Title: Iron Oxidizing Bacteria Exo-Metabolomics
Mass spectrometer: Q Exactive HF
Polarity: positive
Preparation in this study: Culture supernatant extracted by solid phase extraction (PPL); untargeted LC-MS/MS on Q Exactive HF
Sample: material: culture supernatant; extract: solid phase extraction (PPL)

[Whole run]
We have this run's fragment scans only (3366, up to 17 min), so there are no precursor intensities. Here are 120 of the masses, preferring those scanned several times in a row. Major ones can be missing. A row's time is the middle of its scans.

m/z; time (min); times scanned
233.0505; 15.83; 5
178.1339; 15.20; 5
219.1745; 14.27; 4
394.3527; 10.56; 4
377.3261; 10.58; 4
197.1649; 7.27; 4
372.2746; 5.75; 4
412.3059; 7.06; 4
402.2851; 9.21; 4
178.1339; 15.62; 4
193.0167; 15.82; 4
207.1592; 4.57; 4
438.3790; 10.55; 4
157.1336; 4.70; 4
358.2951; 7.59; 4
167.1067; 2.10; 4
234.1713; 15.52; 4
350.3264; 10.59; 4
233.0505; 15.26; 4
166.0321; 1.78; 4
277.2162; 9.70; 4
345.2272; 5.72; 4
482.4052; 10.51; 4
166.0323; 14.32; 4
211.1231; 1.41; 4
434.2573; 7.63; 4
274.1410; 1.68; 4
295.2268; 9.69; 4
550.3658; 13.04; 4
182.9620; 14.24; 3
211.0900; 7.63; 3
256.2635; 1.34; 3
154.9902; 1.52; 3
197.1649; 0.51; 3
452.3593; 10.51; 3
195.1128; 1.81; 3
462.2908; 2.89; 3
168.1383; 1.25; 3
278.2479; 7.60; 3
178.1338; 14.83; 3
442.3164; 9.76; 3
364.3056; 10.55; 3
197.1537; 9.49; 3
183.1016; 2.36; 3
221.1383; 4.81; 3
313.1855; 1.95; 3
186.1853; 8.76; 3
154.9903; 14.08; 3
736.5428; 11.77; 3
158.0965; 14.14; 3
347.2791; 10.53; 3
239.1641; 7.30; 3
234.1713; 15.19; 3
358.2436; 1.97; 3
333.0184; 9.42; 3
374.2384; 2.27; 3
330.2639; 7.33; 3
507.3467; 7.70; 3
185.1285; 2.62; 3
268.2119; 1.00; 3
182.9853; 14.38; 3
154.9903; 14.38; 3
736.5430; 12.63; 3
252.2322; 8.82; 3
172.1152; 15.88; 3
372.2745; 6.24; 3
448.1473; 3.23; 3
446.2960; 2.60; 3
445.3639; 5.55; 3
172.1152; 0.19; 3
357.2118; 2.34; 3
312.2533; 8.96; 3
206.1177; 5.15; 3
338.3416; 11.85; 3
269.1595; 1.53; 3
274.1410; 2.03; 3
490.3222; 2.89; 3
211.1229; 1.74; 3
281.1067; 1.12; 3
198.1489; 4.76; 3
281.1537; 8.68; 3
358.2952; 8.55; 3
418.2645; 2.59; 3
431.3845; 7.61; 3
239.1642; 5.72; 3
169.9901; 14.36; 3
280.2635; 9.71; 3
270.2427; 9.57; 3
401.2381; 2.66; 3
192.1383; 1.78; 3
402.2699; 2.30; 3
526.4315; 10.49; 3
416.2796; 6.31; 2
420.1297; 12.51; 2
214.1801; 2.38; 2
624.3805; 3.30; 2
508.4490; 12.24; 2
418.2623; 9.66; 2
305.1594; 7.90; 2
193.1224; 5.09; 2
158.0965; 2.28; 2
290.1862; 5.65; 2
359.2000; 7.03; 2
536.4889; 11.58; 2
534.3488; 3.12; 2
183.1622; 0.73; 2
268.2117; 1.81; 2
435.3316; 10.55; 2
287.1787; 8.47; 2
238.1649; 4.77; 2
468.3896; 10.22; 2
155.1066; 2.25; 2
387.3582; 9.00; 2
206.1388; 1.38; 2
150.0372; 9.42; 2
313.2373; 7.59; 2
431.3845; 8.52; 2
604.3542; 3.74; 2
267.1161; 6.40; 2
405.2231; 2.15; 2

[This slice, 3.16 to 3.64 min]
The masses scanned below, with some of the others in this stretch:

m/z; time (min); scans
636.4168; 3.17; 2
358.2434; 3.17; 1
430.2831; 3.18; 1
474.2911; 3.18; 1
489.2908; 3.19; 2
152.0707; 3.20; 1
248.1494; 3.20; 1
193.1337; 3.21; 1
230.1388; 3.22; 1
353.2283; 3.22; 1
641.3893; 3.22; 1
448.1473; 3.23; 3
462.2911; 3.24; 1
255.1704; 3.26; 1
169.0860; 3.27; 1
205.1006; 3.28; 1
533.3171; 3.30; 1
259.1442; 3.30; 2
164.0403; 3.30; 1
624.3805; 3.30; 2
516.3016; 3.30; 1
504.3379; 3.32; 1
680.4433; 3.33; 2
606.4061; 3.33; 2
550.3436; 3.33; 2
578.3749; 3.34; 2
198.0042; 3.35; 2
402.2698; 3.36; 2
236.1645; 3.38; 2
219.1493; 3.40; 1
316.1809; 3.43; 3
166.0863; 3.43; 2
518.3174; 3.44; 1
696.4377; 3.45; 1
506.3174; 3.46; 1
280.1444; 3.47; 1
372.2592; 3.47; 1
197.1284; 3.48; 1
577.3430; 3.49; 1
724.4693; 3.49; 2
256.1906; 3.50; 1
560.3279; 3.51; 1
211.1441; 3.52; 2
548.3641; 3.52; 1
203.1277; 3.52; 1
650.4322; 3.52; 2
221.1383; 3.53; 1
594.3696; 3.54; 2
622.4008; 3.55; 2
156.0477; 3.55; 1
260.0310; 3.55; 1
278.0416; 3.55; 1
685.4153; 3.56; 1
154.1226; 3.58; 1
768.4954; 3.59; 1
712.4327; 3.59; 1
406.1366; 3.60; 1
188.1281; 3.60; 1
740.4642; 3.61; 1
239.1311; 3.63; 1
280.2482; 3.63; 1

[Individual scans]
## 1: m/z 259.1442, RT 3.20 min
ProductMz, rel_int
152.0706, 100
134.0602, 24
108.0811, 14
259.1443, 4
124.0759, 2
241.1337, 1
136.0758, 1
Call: Ion C15H19N2O2+, likely [M+H]+ of C15H18N2O2; structure open. Estimated probability 0.98.
Annotated peaks:
  108.0811 C7H10N+
  134.0602 C8H8NO+
  152.0706 C8H10NO2+
  259.1443 C15H19N2O2+ (precursor)

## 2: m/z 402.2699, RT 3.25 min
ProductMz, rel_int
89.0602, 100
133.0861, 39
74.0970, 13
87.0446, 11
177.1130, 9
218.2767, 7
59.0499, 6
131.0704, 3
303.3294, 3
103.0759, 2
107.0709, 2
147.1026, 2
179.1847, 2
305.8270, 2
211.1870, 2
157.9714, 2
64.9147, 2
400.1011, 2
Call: Ion C17H40NO9+, likely [M+NH4]+ of C17H36O9; structure open. Estimated probability 0.97. Class: Organooxygen compounds.
Chance of each structure for C17H36O9 [M+NH4]+:
  COCCOCCOCCOCCOCCOCCOCCOCCO: 0.23
  OCCOCCOCCOCCCOCCOCCOCCOCCO (in silico): 0.06
  OCCOCCOCCCOCCOCCOCCOCCOCCO (in silico): 0.03
  not listed: 0.68
Annotated peaks:
  59.0499 C3H7O+
  87.0446 C4H7O2+
  89.0602 C4H9O2+
  133.0861 C6H13O3+
  177.1130 C8H17O4+

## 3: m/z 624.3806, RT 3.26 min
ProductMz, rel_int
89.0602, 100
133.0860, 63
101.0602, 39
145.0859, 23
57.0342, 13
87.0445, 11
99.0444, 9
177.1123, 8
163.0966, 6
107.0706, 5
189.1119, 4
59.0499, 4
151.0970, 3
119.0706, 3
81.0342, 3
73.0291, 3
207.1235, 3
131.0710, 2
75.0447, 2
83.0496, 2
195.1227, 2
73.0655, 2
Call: Ion C26H58NO15+, likely [M+NH4]+ of C26H54O15; structure open. Estimated probability 0.96.
Annotated peaks:
  57.0342 C3H5O+
  87.0445 C4H7O2+
  89.0602 C4H9O2+
  99.0444 C5H7O2+
  101.0602 C5H9O2+
  107.0706 C4H11O3+
  133.0860 C6H13O3+
  145.0859 C7H13O3+
  163.0966 C7H15O4+
  177.1123 C8H17O4+
  189.1119 C9H17O4+

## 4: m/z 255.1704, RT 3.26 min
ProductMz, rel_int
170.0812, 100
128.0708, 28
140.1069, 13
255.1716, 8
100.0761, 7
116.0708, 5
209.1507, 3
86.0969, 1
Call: Best ion formula, uncertain: C13H23N2O3+. Estimated probability 0.69.
Annotated peaks:
  100.0761 C5H10NO+
  116.0708 C5H10NO2+
  128.0708 C6H10NO2+
  140.1069 C8H14NO+
  170.0812 C8H12NO3+
  255.1716 C13H23N2O3+ (precursor)

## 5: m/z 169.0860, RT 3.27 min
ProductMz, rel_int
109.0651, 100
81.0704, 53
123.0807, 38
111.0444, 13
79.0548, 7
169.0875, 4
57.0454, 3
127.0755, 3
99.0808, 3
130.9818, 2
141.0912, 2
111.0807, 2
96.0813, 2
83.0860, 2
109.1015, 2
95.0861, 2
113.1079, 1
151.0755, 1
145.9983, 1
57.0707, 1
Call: Ion C9H13O3+, likely [M+H]+ of C9H12O3; structure open. Estimated probability 0.82.
Chance of each structure for C9H12O3 [M+H]+:
  3-methyl-2-(3-oxobutyl)-2H-furan-5-one, CC(=O)CCC1OC(=O)C=C1C: 0.27
  3,5-dimethyl-5-(2-oxopropyl)furan-2-one, CC(=O)CC1(C)C=C(C)C(=O)O1: 0.14
  CC(=O)CCC1=C(C)COC1=O (in silico): 0.05
  not listed: 0.54
Annotated peaks:
  79.0548 C6H7+
  81.0704 C6H9+
  109.0651 C7H9O+
  111.0444 C6H7O2+
  123.0807 C8H11O+
  169.0875 C9H13O3+ (precursor)

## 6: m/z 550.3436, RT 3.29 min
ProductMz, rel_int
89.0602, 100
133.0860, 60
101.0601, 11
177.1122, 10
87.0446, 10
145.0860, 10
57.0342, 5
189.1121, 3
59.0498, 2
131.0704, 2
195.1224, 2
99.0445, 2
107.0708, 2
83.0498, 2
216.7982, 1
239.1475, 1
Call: [M+NH4]+ of C23H48O13; a weak lead is OCCOCCOCCOCC(COCCOCCO)(COCCOCCO)COCCOCCO or something close to it. Estimated probability 0.51.
Annotated peaks:
  57.0342 C3H5O+
  87.0446 C4H7O2+
  89.0602 C4H9O2+
  101.0601 C5H9O2+
  133.0860 C6H13O3+
  145.0860 C7H13O3+
  177.1122 C8H17O4+

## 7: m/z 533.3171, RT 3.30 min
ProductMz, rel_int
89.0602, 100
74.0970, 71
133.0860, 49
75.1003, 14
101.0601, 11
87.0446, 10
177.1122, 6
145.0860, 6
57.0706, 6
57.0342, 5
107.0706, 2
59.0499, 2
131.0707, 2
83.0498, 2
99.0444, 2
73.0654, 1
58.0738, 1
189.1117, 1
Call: Elutes with scan 6, and the two masses fit one molecule, C23H48O13, as [M+NH4]+ there and [M+H]+ here. So this ion is probably C23H49O13+.
Annotated peaks:
  57.0342 C3H5O+
  57.0706 C4H9+
  87.0446 C4H7O2+
  89.0602 C4H9O2+
  101.0601 C5H9O2+
  133.0860 C6H13O3+
  145.0860 C7H13O3+
  177.1122 C8H17O4+

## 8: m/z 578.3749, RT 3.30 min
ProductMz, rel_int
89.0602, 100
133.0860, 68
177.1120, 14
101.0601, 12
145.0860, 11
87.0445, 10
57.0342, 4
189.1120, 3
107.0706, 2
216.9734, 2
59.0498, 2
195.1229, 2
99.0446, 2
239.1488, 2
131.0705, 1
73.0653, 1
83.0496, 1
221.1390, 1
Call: Level 3: related to the [M+NH4]+ ion of undecaethylene glycol, OCCOCCOCCOCCOCCOCCOCCOCCOCCOCCOCCO, with +C3H6O (+58.0419 Da). (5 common, 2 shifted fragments) That gives C25H52O13 ([M+NH4]+). The scaffold is a hypothesis.
Annotated peaks:
  73.0653 C4H9O+
  87.0445 C4H7O2+
  89.0602 C4H9O2+
  131.0705 C6H11O3+
  133.0860 C6H13O3+
  145.0860 C7H13O3+
  177.1120 C8H17O4+
  189.1120 C9H17O4+
  221.1390 C10H21O5+

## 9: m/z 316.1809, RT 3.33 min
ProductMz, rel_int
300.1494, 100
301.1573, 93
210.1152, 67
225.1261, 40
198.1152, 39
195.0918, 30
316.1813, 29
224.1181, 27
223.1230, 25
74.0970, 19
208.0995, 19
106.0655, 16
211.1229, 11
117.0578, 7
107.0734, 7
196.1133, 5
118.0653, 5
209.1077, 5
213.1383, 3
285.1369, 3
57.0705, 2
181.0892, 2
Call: Best ion formula, uncertain: C21H22N3+. Estimated probability 0.77.
Chance of each structure for C21H21N3 [M+H]+:
  CC1=CC(=C(c2ccc(N)cc2)c2ccc(N)c(C)c2)C=CC1=N: 0.27
  CN=C1C=CC(=C(c2ccc(N)cc2)c2ccc(NC)cc2)C=C1: 0.04
  not listed: 0.69
Annotated peaks:
  74.0970 C4H12N+
  106.0655 C7H8N+
  118.0653 C8H8N+
  195.0918 C13H11N2+
  196.1133 C14H14N+
  198.1152 C13H14N2+•
  208.0995 C14H12N2+•
  209.1077 C14H13N2+
  210.1152 C14H14N2+•
  211.1229 C14H15N2+
  223.1230 C15H15N2+
  224.1181 C14H14N3+
  225.1261 C14H15N3+•
  300.1494 C20H18N3+
  301.1573 C20H19N3+•
  316.1813 C21H22N3+ (precursor)

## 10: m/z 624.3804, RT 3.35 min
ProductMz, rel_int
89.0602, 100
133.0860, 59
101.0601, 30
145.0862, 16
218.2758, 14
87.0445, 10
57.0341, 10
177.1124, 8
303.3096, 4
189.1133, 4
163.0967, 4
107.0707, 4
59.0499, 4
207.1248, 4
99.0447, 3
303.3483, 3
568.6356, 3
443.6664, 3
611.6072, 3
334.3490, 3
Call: Ion C26H58NO15+, likely [M+NH4]+ of C26H54O15; structure open. Estimated probability 0.94.
Annotated peaks:
  57.0341 C3H5O+
  87.0445 C4H7O2+
  89.0602 C4H9O2+
  101.0601 C5H9O2+
  133.0860 C6H13O3+
  145.0862 C7H13O3+
  177.1124 C8H17O4+

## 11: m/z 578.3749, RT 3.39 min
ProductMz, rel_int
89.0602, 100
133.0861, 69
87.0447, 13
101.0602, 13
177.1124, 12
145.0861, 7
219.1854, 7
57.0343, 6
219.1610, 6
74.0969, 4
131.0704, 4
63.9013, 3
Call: Ion C25H56NO13+, likely [M+NH4]+ of C25H52O13; structure open. Estimated probability 0.96. Class: Organooxygen compounds.
Annotated peaks:
  57.0343 C3H5O+
  87.0447 C4H7O2+
  89.0602 C4H9O2+
  101.0602 C5H9O2+
  133.0861 C6H13O3+
  145.0861 C7H13O3+
  177.1124 C8H17O4+

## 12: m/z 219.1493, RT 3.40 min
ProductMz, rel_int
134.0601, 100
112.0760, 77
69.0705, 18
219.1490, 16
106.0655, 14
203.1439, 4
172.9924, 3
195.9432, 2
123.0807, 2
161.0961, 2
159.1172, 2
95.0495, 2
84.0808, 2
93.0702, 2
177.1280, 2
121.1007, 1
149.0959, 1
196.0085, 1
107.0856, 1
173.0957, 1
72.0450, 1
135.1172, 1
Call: Ion C13H19N2O+, likely [M+H]+ of C13H18N2O; structure open. Estimated probability 0.96.
Chance of each structure for C13H18N2O [M+H]+:
  N-methyl-N-phenylpiperidine-1-carboxamide, CN(C(=O)N1CCCCC1)c1ccccc1: 0.17
  not listed: 0.83
Annotated peaks:
  69.0705 C5H9+
  106.0655 C7H8N+
  112.0760 C6H10NO+
  134.0601 C8H8NO+
  219.1490 C13H19N2O+ (precursor)

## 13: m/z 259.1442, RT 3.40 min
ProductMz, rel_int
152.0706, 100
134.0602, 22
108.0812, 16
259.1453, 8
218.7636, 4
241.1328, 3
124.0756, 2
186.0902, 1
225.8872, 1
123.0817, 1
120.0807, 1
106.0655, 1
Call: Ion C15H19N2O2+, likely [M+H]+ of C15H18N2O2; structure open. Estimated probability 0.98.
Annotated peaks:
  108.0812 C7H10N+
  134.0602 C8H8NO+
  152.0706 C8H10NO2+
  259.1453 C15H19N2O2+ (precursor)

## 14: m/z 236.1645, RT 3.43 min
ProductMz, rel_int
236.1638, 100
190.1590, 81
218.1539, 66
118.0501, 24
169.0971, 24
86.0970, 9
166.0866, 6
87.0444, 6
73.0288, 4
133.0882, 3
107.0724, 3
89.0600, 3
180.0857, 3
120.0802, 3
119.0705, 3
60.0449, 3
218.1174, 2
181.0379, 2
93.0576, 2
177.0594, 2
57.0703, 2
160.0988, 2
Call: Ion C14H22NO2+, likely [M+H]+ of C14H21NO2; structure open. Estimated probability 0.94. Class: Pyridines and derivatives.
Annotated peaks:
  73.0288 C3H5O2+
  86.0970 C5H12N+
  87.0444 C4H7O2+
  166.0866 C9H12NO2+
  190.1590 C13H20N+
  218.1539 C14H20NO+
  236.1638 C14H22NO2+ (precursor)

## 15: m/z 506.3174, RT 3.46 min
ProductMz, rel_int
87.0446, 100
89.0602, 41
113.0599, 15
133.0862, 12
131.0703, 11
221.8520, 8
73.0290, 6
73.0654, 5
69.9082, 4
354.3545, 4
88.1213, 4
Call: Best ion formula, uncertain: C21H48NO12+. Estimated probability 0.69. Class: Organooxygen compounds.
Chance of each structure for C21H44O12 [M+NH4]+:
  OCCOCCOCC(COCCOCCO)(COCCOCCO)COCCOCCO: 0.10
  COC(O)COCCOCCOCCOCCOCCOCCOCCOCCOCCO: 0.05
  not listed: 0.85
Annotated peaks:
  73.0290 C3H5O2+
  73.0654 C4H9O+
  87.0446 C4H7O2+
  89.0602 C4H9O2+
  113.0599 C6H9O2+
  131.0703 C6H11O3+
  133.0862 C6H13O3+

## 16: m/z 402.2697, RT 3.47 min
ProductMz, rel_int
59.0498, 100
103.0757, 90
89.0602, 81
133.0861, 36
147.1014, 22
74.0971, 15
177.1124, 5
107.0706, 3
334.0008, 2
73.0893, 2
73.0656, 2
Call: Tentatively COCCOCCOCCOCCOCCOCCOCCOCCO (C17H36O9, [M+NH4]+). Estimated probability 0.69.
Chance of each structure for C17H36O9 [M+NH4]+:
  COCCOCCOCCOCCOCCOCCOCCOCCO: 0.69
  not listed: 0.31
Annotated peaks:
  59.0498 C3H7O+
  89.0602 C4H9O2+
  103.0757 C5H11O2+
  133.0861 C6H13O3+
  147.1014 C7H15O3+
  177.1124 C8H17O4+

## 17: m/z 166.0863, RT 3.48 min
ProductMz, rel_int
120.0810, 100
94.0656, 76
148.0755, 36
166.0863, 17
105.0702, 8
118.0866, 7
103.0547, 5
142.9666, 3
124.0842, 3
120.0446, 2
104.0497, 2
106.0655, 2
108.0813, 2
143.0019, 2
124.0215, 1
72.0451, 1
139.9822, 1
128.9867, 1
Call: [M+H]+ of 2-Hydroxy-N-phenylpropanamide (C9H11NO2); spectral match. CC(O)C(=O)Nc1ccccc1.
Annotated peaks:
  94.0656 C6H8N+ (piece *Nc1ccccc1)
  103.0547 C8H7+
  105.0702 C8H9+
  106.0655 C7H8N+
  120.0446 C7H6NO+
  120.0810 C8H10N+
  148.0755 C9H10NO+
  166.0863 C9H12NO2+ (precursor)

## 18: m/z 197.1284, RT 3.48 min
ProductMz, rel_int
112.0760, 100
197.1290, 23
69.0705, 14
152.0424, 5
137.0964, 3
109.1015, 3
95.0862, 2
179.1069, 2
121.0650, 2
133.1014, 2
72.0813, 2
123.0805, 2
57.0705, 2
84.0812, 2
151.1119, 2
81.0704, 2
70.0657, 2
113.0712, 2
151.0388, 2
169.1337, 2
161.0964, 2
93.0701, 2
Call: Ion C10H17N2O2+, likely [M+H]+ of C10H16N2O2; structure open. Estimated probability 0.83.
Chance of each structure for C10H16N2O2 [M+H]+:
  N-cyclopropyl-2-oxo-2-piperidin-1-ylacetamide, O=C(NC1CC1)C(=O)N1CCCCC1: 0.30
  not listed: 0.70
Annotated peaks:
  69.0705 C5H9+
  112.0760 C6H10NO+
  197.1290 C10H17N2O2+ (precursor)

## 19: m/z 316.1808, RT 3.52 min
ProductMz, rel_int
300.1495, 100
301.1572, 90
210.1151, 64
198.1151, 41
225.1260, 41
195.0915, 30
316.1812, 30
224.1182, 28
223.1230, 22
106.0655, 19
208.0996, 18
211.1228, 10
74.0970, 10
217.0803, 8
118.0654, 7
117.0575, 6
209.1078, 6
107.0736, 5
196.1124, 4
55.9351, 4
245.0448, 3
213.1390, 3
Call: Best ion formula, uncertain: C21H22N3+. Estimated probability 0.77.
Chance of each structure for C21H21N3 [M+H]+:
  CC1=CC(=C(c2ccc(N)cc2)c2ccc(N)c(C)c2)C=CC1=N: 0.27
  CN=C1C=CC(=C(c2ccc(N)cc2)c2ccc(NC)cc2)C=C1: 0.04
  not listed: 0.69
Annotated peaks:
  74.0970 C4H12N+
  106.0655 C7H8N+
  118.0654 C8H8N+
  195.0915 C13H11N2+
  196.1124 C14H14N+
  198.1151 C13H14N2+•
  208.0996 C14H12N2+•
  209.1078 C14H13N2+
  210.1151 C14H14N2+•
  211.1228 C14H15N2+
  223.1230 C15H15N2+
  224.1182 C14H14N3+
  225.1260 C14H15N3+•
  300.1495 C20H18N3+
  301.1572 C20H19N3+•
  316.1812 C21H22N3+ (precursor)

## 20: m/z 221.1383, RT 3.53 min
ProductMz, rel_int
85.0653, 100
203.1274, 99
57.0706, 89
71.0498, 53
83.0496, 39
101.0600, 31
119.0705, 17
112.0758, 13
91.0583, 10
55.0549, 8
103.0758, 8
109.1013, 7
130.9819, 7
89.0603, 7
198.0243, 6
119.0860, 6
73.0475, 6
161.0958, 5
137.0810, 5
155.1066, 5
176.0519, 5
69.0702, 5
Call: Ion C10H21O5+, likely [M+H]+ of C10H20O5; structure open. Estimated probability 1.00.
Annotated peaks:
  55.0549 C4H7+
  57.0706 C4H9+
  69.0702 C5H9+
  71.0498 C4H7O+
  83.0496 C5H7O+
  85.0653 C5H9O+
  89.0603 C4H9O2+
  101.0600 C5H9O2+
  103.0758 C5H11O2+
  109.1013 C8H13+
  119.0705 C5H11O3+
  119.0860 C9H11+
  137.0810 C5H13O4+
  155.1066 C9H15O2+
  203.1274 C10H19O4+

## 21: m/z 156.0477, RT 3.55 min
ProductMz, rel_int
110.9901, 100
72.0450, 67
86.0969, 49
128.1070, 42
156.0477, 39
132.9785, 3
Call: Likely N,N-dimethylthiophene-2-carboxamide, CN(C)C(=O)c1cccs1 or a close isomer (C7H9NOS, [M+H]+). Estimated probability 0.72. Class: Thiophenes.
Chance of each structure for C7H9NOS [M+H]+:
  N,N-dimethylthiophene-2-carboxamide, CN(C)C(=O)c1cccs1: 0.38
  N,N-dimethylthiophene-3-carboxamide, CN(C)C(=O)c1ccsc1: 0.19
  not listed: 0.43
Annotated peaks:
  72.0450 C3H6NO+
  110.9901 C5H3OS+
  156.0477 C7H10NOS+ (precursor)

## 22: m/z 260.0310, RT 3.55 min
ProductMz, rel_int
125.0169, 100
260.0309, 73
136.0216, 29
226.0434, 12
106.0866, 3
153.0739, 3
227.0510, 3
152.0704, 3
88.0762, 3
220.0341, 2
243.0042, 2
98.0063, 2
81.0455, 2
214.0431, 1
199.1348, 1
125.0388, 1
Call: Ion C12H10N3S2+, likely [M+H]+ of C12H9N3S2; structure open. Estimated probability 0.78.
Chance of each structure for C12H9N3S2 [M+H]+:
  4-phenyl-3-thiophen-2-yl-1H-1,2,4-triazole-5-thione, S=c1[nH]nc(-c2cccs2)n1-c1ccccc1: 0.37
  2-(2,1-benzothiazol-3-ylsulfanyl)pyridin-3-amine, Nc1cccnc1Sc1snc2ccccc12: 0.05
  2-(pyrimidin-4-ylmethylsulfanyl)-1,3-benzothiazole, c1ccc2sc(SCc3ccncn3)nc2c1: 0.04
  not listed: 0.54
Annotated peaks:
  125.0169 C5H5N2S+
  136.0216 C7H6NS+
  226.0434 C12H8N3S+
  260.0309 C12H10N3S2+ (precursor)

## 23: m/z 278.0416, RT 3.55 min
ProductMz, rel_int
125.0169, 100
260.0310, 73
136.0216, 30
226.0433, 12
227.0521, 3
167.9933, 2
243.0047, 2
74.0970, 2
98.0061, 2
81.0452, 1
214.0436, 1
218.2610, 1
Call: Ion C12H12N3OS2+, likely [M+H]+ of C12H11N3OS2; structure open. Estimated probability 0.95. Class: Benzothiazoles.
Annotated peaks:
  125.0169 C5H5N2S+
  136.0216 C7H6NS+
  226.0433 C12H8N3S+
  260.0310 C12H10N3S2+

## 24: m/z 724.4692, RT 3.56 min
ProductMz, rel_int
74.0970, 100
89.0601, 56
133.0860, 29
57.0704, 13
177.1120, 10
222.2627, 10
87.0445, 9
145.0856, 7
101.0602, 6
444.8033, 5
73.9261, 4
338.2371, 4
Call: Best ion formula, uncertain: C32H70NO16+. This spectrum alone may not be enough to confirm it. Estimated probability 0.61.
Annotated peaks:
  57.0704 C4H9+
  87.0445 C4H7O2+
  89.0601 C4H9O2+
  101.0602 C5H9O2+
  133.0860 C6H13O3+
  145.0856 C7H13O3+
  177.1120 C8H17O4+

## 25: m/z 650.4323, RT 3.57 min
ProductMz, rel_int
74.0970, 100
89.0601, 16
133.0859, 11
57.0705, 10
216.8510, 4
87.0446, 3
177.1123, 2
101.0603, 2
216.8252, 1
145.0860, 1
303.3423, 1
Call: Best ion formula, uncertain: C29H64NO14+. Estimated probability 0.61.
Annotated peaks:
  57.0705 C4H9+
  89.0601 C4H9O2+
  133.0859 C6H13O3+

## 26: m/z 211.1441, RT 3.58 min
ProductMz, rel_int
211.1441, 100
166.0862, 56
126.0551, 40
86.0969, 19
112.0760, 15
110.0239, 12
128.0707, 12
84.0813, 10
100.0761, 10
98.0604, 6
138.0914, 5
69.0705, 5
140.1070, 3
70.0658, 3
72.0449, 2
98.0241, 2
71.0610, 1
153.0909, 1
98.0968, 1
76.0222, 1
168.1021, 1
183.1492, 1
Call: Ion C11H19N2O2+, likely [M+H]+ of C11H18N2O2; structure open. Estimated probability 0.90.
Annotated peaks:
  69.0705 C5H9+
  70.0658 C4H8N+
  84.0813 C5H10N+
  86.0969 C5H12N+
  98.0604 C5H8NO+
  100.0761 C5H10NO+
  110.0239 C5H4NO2+
  112.0760 C6H10NO+
  126.0551 C6H8NO2+
  128.0707 C6H10NO2+
  138.0914 C8H12NO+
  140.1070 C8H14NO+
  166.0862 C9H12NO2+
  211.1441 C11H19N2O2+ (precursor)

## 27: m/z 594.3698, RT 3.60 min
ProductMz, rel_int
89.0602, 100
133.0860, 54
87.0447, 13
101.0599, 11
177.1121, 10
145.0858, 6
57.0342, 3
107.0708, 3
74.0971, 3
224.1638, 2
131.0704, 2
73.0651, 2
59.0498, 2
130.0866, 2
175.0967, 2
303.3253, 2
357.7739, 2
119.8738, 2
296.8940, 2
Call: Ion C25H56NO14+, likely [M+NH4]+ of C25H52O14; structure open. Estimated probability 0.97. Class: Glycerolipids.
Chance of each structure for C25H52O14 [M+NH4]+:
  OCCOCCOCCOCCOCCOCCOCC(O)COCCOCCOCCOCCOCCO (in silico): 0.07
  OCCOCCOCCOCCOCCOCCOCCOCCOCCOCCOCCOCC(O)CO (in silico): 0.05
  COC(O)COCCOCCOCCOCCOCCOCCOCCOCCOCCOCCOCCO: 0.04
  OCCOCCOCCOCCOCCOCCOCCOCC(O)COCCOCCOCCOCCO (in silico): 0.03
  not listed: 0.81
Annotated peaks:
  87.0447 C4H7O2+
  89.0602 C4H9O2+
  101.0599 C5H9O2+
  133.0860 C6H13O3+
  145.0858 C7H13O3+
  177.1121 C8H17O4+

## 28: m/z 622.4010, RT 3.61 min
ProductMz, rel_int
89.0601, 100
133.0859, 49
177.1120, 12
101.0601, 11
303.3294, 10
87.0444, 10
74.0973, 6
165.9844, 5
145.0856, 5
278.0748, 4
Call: Ion C27H60NO14+, likely [M+NH4]+ of C27H56O14; structure open. Estimated probability 0.84. Class: Organooxygen compounds.
Chance of each structure for C27H56O14 [M+NH4]+:
  COCCOCCOCCOCCOCCOCCOCCOCCOCCOCCOCCOCCOCCO: 0.24
  OCCOCCOCCOCCOCCOCCOCCCOCCOCCOCCOCCOCCOCCO (in silico): 0.04
  CC(COCCOCCOCCOCCOCCOCCO)OCCOCCOCCOCCOCCOCCO (in silico): 0.03
  CC(O)COCCOCCOCCOCCOCCOCCOCCOCCOCCOCCOCCOCCO (in silico): 0.03
  not listed: 0.66
Annotated peaks:
  87.0444 C4H7O2+
  89.0601 C4H9O2+
  101.0601 C5H9O2+
  133.0859 C6H13O3+
  145.0856 C7H13O3+
  177.1120 C8H17O4+

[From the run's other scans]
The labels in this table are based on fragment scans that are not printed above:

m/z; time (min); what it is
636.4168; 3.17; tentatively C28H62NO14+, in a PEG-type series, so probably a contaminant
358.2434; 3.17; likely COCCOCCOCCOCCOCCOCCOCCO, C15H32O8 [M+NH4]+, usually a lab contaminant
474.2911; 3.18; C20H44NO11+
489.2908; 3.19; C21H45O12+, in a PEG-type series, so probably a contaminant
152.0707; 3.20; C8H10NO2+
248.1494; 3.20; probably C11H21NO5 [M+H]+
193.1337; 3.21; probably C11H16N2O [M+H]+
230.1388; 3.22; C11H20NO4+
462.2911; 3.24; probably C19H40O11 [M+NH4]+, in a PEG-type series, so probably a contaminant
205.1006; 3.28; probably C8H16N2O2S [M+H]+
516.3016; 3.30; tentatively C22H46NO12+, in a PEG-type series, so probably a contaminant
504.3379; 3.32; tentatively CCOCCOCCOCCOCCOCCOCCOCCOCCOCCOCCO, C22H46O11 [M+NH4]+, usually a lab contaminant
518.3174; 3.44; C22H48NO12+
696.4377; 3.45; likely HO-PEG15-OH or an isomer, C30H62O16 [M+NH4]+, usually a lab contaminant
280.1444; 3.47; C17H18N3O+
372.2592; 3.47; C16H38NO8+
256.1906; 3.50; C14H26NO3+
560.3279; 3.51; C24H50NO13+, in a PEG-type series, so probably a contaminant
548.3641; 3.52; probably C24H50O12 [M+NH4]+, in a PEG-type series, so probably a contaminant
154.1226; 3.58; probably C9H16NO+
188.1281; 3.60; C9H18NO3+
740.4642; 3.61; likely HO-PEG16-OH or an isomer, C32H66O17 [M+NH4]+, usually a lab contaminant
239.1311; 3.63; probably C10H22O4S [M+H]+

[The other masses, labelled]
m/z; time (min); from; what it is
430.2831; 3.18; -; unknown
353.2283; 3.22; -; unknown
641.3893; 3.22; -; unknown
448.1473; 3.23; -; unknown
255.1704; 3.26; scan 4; tentatively C13H23N2O3+
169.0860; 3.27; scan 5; probably C9H12O3 [M+H]+
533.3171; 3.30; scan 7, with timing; probably [M+H]+ of the molecule that gives 550.3436 (tentatively OCCOCCOCCOCC(COCCOCCO)(COCCOCCO)COCCOCCO or an isomer), usually a lab contaminant
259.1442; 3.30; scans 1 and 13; probably C15H18N2O2 [M+H]+
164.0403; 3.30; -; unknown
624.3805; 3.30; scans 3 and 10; probably C26H54O15 [M+NH4]+
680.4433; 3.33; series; probably an ethoxylated polymer, in a series 44.026 Da apart in neutral mass
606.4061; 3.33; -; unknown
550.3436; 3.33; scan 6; tentatively OCCOCCOCCOCC(COCCOCCO)(COCCOCCO)COCCOCCO or an isomer, C23H48O13 [M+NH4]+, usually a lab contaminant
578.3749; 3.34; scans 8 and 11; probably C25H52O13 [M+NH4]+, in a PEG-type series, so probably a contaminant
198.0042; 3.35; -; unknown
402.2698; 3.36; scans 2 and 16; tentatively COCCOCCOCCOCCOCCOCCOCCOCCO, C17H36O9 [M+NH4]+, usually a lab contaminant
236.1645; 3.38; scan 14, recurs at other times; probably C14H21NO2 [M+H]+ (perhaps background, or a peak's tail)
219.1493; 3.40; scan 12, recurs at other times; probably C13H18N2O [M+H]+ (perhaps background, or a peak's tail)
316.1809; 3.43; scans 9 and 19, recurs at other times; tentatively C21H22N3+ (perhaps background, or a peak's tail)
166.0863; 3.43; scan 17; putatively 2-Hydroxy-N-phenylpropanamide, C9H11NO2 [M+H]+
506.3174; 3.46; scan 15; tentatively C21H48NO12+, in a PEG-type series, so probably a contaminant
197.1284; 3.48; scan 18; probably C10H16N2O2 [M+H]+
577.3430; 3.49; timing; probably [M+H]+ of the molecule that gives 594.3696 (C25H52O14), in a PEG-type series, so probably a contaminant
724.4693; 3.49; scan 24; tentatively C32H70NO16+, in a PEG-type series, so probably a contaminant
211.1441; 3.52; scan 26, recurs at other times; probably C11H18N2O2 [M+H]+ (perhaps background, or a peak's tail)
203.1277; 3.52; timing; probably [M+H-H2O]+ of the molecule that gives 221.1383 (C10H20O5)
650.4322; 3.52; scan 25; tentatively C29H64NO14+
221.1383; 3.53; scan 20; probably C10H20O5 [M+H]+
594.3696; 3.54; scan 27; probably C25H52O14 [M+NH4]+, in a PEG-type series, so probably a contaminant
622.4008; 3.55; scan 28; probably C27H56O14 [M+NH4]+, in a PEG-type series, so probably a contaminant
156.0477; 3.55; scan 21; likely N,N-dimethylthiophene-2-carboxamide or an isomer, C7H9NOS [M+H]+
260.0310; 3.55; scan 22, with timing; probably [M+H-H2O]+ of the molecule that gives 278.0416 (C12H11N3OS2)
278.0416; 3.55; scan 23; probably C12H11N3OS2 [M+H]+
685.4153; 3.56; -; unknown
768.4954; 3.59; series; probably an ethoxylated polymer, in a series 44.026 Da apart in neutral mass
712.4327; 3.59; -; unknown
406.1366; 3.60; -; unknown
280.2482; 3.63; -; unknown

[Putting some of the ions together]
- At 3.33 min, 2 masses probably come from one molecule, tentatively OCCOCCOCCOCC(COCCOCCO)(COCCOCCO)COCCOCCO or an isomer (C23H48O13), usually a lab contaminant: 550.3436 [M+NH4]+ and 533.3171 [M+H]+.
- At 3.53 min, 2 masses probably come from one molecule, C10H20O5: 221.1383 [M+H]+ and 203.1277 [M+H-H2O]+.
- At 3.54 min, 2 masses probably come from one molecule, C25H52O14, in a PEG-type series, so probably a contaminant: 594.3696 [M+NH4]+ and 577.3430 [M+H]+.
- At 3.55 min, 2 masses probably come from one molecule, C12H11N3OS2: 278.0416 [M+H]+ and 260.0310 [M+H-H2O]+.